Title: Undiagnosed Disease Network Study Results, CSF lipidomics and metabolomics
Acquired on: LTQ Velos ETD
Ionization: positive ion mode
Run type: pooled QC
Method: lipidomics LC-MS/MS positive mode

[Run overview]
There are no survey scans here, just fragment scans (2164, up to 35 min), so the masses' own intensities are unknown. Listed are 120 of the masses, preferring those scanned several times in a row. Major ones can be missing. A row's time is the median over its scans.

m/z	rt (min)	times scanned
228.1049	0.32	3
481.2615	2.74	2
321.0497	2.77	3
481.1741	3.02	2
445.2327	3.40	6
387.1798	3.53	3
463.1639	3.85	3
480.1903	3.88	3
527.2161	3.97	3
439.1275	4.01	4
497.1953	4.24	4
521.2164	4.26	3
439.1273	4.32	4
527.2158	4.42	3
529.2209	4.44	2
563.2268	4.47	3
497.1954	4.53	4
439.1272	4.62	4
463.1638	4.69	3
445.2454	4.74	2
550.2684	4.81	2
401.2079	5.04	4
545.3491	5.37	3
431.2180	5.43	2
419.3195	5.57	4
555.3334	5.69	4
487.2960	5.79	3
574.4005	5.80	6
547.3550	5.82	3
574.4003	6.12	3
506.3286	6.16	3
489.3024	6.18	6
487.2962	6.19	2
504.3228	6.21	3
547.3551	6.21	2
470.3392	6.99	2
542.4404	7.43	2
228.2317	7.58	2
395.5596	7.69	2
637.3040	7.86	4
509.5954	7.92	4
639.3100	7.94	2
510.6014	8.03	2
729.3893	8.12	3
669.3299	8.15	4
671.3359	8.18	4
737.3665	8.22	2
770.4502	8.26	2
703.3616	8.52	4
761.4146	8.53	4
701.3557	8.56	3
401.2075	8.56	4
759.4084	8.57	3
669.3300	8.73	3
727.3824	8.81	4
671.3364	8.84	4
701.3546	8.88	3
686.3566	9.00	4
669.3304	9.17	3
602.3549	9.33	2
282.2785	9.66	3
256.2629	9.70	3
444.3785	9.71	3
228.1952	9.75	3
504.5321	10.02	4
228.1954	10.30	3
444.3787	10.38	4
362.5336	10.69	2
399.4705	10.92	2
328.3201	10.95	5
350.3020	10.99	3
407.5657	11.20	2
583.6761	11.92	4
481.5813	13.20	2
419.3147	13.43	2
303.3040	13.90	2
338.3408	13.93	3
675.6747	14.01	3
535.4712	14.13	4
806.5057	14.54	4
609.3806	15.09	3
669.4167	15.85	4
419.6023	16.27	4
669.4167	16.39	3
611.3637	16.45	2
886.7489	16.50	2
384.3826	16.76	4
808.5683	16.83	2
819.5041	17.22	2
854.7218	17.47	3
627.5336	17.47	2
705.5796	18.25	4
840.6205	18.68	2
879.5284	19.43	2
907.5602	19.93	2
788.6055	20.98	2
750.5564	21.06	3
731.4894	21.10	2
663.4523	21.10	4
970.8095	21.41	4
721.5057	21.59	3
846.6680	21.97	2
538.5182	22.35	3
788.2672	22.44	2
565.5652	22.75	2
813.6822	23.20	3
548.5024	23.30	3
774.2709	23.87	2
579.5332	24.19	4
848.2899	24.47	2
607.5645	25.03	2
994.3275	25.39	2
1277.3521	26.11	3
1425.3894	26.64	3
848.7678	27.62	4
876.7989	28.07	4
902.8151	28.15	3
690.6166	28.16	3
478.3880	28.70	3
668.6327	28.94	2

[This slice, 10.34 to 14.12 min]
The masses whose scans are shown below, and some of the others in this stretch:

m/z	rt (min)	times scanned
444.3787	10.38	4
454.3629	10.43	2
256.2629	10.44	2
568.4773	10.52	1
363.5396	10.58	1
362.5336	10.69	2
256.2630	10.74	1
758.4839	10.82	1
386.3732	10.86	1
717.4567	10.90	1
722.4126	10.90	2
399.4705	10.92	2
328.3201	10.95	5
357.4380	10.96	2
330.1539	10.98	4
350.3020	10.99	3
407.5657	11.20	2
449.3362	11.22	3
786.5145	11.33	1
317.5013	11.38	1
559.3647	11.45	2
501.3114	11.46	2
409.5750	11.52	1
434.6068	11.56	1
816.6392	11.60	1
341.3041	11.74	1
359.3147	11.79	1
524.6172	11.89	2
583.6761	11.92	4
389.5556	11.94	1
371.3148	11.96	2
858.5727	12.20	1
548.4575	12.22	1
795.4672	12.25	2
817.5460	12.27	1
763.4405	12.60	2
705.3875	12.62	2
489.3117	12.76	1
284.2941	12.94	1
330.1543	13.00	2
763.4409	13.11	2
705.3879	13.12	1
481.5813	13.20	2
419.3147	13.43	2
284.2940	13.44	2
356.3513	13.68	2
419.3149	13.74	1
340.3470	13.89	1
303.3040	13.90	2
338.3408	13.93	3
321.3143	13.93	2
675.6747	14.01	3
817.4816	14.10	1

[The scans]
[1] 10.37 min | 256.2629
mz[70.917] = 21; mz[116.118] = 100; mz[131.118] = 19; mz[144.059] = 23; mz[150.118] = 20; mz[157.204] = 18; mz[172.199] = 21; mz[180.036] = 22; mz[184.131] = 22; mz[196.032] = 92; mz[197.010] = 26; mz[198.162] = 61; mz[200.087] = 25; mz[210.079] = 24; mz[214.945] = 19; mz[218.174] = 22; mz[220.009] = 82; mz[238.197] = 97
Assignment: Best ion formula, uncertain: C16H34NO+.

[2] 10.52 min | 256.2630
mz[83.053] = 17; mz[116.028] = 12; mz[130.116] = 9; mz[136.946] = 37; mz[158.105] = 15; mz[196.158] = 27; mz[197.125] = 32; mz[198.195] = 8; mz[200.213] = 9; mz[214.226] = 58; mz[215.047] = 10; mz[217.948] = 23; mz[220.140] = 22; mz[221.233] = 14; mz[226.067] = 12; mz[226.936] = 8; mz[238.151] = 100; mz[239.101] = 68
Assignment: Best ion formula, uncertain: C16H34NO+. Much of the strong signal is not assigned to this ion.

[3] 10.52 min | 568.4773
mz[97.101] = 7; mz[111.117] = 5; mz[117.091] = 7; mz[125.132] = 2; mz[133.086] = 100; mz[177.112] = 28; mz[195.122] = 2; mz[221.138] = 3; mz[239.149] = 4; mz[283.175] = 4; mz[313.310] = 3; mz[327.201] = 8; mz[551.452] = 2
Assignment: Fragments: 327.201 C14H31O8+, 97.101 C7H13+. [M+NH4]+ of C30H62O8; a weak lead is CCCCCCCCCCCCCCCCOCCOCCOCCOCCOCCOCCOCCO or something close to it. Class: Organooxygen compounds.

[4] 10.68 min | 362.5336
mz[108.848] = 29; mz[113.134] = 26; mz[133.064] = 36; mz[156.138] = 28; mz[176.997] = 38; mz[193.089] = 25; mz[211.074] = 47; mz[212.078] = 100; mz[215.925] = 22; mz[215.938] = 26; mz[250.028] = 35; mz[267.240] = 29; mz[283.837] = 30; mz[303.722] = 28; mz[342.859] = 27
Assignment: Small ions: 156.138 C9H18NO+, 133.064 C9H9O+.

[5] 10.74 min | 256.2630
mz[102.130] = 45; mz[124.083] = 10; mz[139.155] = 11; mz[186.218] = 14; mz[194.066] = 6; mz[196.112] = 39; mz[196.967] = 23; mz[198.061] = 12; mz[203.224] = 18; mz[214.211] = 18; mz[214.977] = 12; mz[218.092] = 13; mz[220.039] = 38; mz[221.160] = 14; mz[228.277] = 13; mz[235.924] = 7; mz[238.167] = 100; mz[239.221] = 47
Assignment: Best ion formula, uncertain: C16H34NO+. Much of the strong signal is not assigned to this ion.

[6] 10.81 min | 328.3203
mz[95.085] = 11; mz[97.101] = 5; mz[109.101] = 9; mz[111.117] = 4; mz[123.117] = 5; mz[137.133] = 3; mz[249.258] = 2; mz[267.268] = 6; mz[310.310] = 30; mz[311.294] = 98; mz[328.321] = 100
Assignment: Likely NAE 18:0, CCCCCCCCCCCCCCCCCC(=O)NCCO or a close isomer (C20H41NO2, [M+H]+). Class: Organonitrogen compounds.

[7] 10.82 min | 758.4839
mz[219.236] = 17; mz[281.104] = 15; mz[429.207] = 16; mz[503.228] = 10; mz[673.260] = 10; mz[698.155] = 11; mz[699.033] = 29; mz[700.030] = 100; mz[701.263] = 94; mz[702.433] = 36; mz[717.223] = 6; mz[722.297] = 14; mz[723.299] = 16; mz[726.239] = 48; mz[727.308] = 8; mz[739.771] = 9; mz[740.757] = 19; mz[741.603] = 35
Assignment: Best ion formula, uncertain: C44H64N5O6+. Another ion of the same compound would help confirm this.

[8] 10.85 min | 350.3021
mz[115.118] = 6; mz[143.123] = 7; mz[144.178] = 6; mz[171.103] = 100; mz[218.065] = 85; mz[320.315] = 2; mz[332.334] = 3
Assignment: Comes out with scan 6, and together they fit one molecule, C20H41NO2, as [M+H]+ there and [M+Na]+ here. That would make the ion C20H41NNaO2+.

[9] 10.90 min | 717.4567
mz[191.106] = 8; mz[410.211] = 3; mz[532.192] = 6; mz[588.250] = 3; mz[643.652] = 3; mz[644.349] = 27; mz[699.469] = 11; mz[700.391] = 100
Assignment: Best ion formula, uncertain: C42H61N4O6+. This scan alone may not settle the call. Much of the strong signal is not assigned to this ion.

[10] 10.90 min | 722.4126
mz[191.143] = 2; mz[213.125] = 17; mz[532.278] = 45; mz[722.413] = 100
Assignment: [M+Na]+ of C42H57N3O6; best candidate, uncertain: Antioxidant TH-1790, Cc1cc(C(C)(C)C)c(O)c(C)c1Cn1c(=O)n(Cc2c(C)cc(C(C)(C)C)c(O)c2C)c(=O)n(Cc2c(C)cc(C(C)(C)C)c(O)c2C)c1=O. Class: Benzene and substituted derivatives.
Candidates for C42H57N3O6 [M+Na]+, with the chance of each:
- Antioxidant TH-1790, Cc1cc(C(C)(C)C)c(O)c(C)c1Cn1c(=O)n(Cc2c(C)cc(C(C)(C)C)c(O)c2C)c(=O)n(Cc2c(C)cc(C(C)(C)C)c(O)c2C)c1=O (57%)
- CCc1cc(Cn2c(=O)n(Cc3cc(CC)c(O)c(C(C)(C)C)c3)c(=O)n(Cc3cc(CC)c(O)c(C(C)(C)C)c3)c2=O)cc(C(C)(C)C)c1O (4%)
- CC(C)c1cc(Cn2c(=O)n(Cc3cc(C(C)C)c(O)c(C(C)C)c3)c(=O)n(Cc3cc(C(C)C)c(O)c(C(C)C)c3)c2=O)cc(C(C)C)c1O (4%)
- none of these (35%)

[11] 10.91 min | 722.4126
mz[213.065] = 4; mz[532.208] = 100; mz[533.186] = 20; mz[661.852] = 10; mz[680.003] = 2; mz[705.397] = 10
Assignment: Best ion formula, uncertain: C42H57N3NaO6+. This scan alone may not settle the call.

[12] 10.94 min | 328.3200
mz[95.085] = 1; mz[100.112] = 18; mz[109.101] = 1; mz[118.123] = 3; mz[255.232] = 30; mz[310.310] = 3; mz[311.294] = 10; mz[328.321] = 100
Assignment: Fragments: 311.294 C20H39O2+, 310.310 C20H40NO+, 255.232 C16H31O2+, 100.112 C6H14N+. C20H42NO2+; most likely C20H41NO2 as [M+H]+. No structure assigned. Class: Fatty Acyls.
Candidates for C20H41NO2 [M+H]+, with the chance of each:
- 2-(diethylamino)ethyl tetradecanoate, CCCCCCCCCCCCCC(=O)OCCN(CC)CC (48%)
- none of these (52%)

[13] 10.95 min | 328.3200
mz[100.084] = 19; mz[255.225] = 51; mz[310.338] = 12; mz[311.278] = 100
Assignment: The ion is C20H42NO2+. Much of the strong signal is not assigned to this ion.

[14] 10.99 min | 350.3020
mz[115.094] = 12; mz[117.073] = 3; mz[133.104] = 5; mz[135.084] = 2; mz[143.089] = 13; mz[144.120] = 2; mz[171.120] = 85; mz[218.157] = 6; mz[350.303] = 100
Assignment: Comes out with scan 6, and together they fit one molecule, C20H41NO2, as [M+H]+ there and [M+Na]+ here. That would make the ion C20H41NNaO2+.

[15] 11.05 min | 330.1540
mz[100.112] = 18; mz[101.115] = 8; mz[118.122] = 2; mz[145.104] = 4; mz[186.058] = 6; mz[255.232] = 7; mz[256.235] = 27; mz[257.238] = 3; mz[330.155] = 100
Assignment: Small ions: 118.122 C6H16NO+, 100.112 C6H14N+.

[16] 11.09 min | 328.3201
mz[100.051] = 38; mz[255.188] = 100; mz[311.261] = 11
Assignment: The ion is C20H42NO2+. Much of the strong signal is not assigned to this ion.

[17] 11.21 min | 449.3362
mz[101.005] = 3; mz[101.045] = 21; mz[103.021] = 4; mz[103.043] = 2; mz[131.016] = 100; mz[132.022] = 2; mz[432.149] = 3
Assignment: Best ion formula, uncertain: C26H45N2O4+. This scan alone may not settle the call. Much of the strong signal is not assigned to this ion.

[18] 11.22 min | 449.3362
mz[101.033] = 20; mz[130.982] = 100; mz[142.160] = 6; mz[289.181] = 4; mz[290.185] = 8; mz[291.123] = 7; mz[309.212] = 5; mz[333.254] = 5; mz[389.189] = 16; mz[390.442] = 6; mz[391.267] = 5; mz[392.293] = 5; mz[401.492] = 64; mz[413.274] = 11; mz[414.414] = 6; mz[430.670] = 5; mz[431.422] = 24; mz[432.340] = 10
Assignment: Best ion formula, uncertain: C26H45N2O4+. This scan alone may not settle the call. Much of the strong signal is not assigned to this ion.

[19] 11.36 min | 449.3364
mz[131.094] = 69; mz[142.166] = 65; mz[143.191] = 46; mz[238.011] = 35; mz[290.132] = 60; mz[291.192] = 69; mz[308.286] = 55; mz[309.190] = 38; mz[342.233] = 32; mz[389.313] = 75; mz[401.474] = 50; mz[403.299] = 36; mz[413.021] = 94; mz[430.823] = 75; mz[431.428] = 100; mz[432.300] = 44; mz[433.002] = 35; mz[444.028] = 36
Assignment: The ion is C26H45N2O4+. This scan alone may not settle the call. Much of the strong signal is not assigned to this ion.

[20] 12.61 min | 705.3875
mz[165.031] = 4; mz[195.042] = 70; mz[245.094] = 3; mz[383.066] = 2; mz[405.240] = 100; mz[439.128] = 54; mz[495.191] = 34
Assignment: Candidate ion formulas, none certain: C35H63O10P2+ 0.29; C40H59NaO7P+ 0.10.

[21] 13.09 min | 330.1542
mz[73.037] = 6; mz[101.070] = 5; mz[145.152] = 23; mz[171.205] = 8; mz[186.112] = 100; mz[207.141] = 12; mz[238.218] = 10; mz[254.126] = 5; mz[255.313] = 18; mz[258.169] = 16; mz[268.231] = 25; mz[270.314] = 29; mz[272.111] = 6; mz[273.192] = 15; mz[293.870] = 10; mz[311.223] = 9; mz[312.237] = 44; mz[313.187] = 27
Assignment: Best ion formula, uncertain: C15H24NO7+.

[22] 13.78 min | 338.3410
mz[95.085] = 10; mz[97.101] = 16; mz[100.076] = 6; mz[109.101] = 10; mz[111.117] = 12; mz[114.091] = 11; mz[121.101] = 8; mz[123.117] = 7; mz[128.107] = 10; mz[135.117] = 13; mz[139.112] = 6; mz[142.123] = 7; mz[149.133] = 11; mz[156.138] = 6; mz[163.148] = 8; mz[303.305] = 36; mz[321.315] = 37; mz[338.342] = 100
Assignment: Peaks explained: 321.315 C22H41O+, 303.305 C22H39+, 135.117 C10H15+, 97.101 C7H13+. [M+H]+ of FA 22:1 amide, C22H43NO; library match, given at the level the spectrum supports. Belongs to fatty acid amide.

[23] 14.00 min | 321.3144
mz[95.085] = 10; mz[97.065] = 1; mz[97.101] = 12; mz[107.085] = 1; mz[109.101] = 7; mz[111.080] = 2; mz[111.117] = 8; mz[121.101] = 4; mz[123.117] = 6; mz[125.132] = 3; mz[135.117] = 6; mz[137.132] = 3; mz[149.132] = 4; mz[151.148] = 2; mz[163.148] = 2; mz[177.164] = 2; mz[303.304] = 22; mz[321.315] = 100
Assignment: This mass peaks at the same time as that of scan 22, and the two masses fit one molecule, C22H43NO, as [M+H]+ there and [M+H-NH3]+ here. The ion is then C22H41O+.

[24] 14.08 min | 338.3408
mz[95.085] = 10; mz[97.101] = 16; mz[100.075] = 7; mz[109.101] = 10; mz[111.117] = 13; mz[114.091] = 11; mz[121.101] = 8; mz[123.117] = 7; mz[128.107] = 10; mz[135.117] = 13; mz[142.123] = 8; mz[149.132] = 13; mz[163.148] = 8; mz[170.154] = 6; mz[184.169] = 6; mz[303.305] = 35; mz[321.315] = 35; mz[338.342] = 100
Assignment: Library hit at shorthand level: FA 22:1 amide | C22H43NO | [M+H]+. Compound class: fatty acid amide.

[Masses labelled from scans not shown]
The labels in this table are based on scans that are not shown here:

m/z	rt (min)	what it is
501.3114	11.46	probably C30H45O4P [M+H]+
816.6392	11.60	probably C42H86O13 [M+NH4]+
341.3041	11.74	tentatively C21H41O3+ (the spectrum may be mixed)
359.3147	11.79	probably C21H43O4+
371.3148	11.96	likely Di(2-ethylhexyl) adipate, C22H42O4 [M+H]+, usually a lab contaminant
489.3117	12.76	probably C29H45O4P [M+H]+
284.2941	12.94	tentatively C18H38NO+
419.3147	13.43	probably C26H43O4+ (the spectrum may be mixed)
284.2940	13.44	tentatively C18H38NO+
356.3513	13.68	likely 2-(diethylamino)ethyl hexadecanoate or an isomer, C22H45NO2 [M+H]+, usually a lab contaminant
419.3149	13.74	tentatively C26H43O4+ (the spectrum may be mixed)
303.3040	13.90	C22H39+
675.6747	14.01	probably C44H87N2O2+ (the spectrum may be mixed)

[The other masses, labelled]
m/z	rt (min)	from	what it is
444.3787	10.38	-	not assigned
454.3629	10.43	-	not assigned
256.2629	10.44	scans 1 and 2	tentatively C16H34NO+
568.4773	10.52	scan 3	tentatively CCCCCCCCCCCCCCCCOCCOCCOCCOCCOCCOCCOCCO or an isomer, C30H62O8 [M+NH4]+, usually a lab contaminant
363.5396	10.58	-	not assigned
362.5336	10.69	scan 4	not assigned
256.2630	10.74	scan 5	tentatively C16H34NO+ (the spectrum may be mixed)
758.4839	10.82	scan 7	tentatively C44H64N5O6+
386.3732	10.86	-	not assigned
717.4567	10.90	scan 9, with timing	probably [M+NH4]+ of the molecule that gives 722.4126 (tentatively Antioxidant TH-1790), usually a lab contaminant
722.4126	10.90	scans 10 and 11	tentatively Antioxidant TH-1790, C42H57N3O6 [M+Na]+, usually a lab contaminant
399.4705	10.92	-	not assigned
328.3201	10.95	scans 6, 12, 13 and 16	likely NAE 18:0 or an isomer, C20H41NO2 [M+H]+
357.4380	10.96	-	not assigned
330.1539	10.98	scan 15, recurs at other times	not assigned (perhaps background, or a peak's tail)
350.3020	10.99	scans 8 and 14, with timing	probably [M+Na]+ of the molecule that gives 328.3201 (likely NAE 18:0 or an isomer)
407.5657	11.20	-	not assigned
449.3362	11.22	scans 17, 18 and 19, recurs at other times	tentatively C26H45N2O4+ (the spectrum may be mixed) (perhaps background, or a peak's tail)
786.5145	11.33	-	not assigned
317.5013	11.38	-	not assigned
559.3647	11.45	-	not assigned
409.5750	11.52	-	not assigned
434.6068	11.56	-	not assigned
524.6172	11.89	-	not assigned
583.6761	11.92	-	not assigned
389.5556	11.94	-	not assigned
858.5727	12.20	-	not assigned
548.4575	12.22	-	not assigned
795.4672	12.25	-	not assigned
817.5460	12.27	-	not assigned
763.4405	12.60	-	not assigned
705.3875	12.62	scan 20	not assigned
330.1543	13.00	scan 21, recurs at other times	tentatively C15H24NO7+ (perhaps background, or a peak's tail)
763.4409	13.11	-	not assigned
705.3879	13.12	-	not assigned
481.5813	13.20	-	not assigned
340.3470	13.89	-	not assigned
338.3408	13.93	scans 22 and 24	putatively FA 22:1 amide, C22H43NO [M+H]+, usually a lab contaminant
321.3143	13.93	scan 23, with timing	probably [M+H-NH3]+ of the molecule that gives 338.3408 (putatively FA 22:1 amide), usually a lab contaminant
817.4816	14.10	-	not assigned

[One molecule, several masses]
- At 10.90 min, 2 masses probably come from one molecule, tentatively Antioxidant TH-1790 (C42H57N3O6), usually a lab contaminant: 722.4126 [M+Na]+ and 717.4567 [M+NH4]+.
- At 10.95 min, 2 masses probably come from one molecule, likely NAE 18:0 or an isomer (C20H41NO2): 328.3201 [M+H]+ and 350.3020 [M+Na]+.
- At 13.93 min, 2 masses probably come from one molecule, putatively FA 22:1 amide (C22H43NO), usually a lab contaminant: 338.3408 [M+H]+ and 321.3143 [M+H-NH3]+.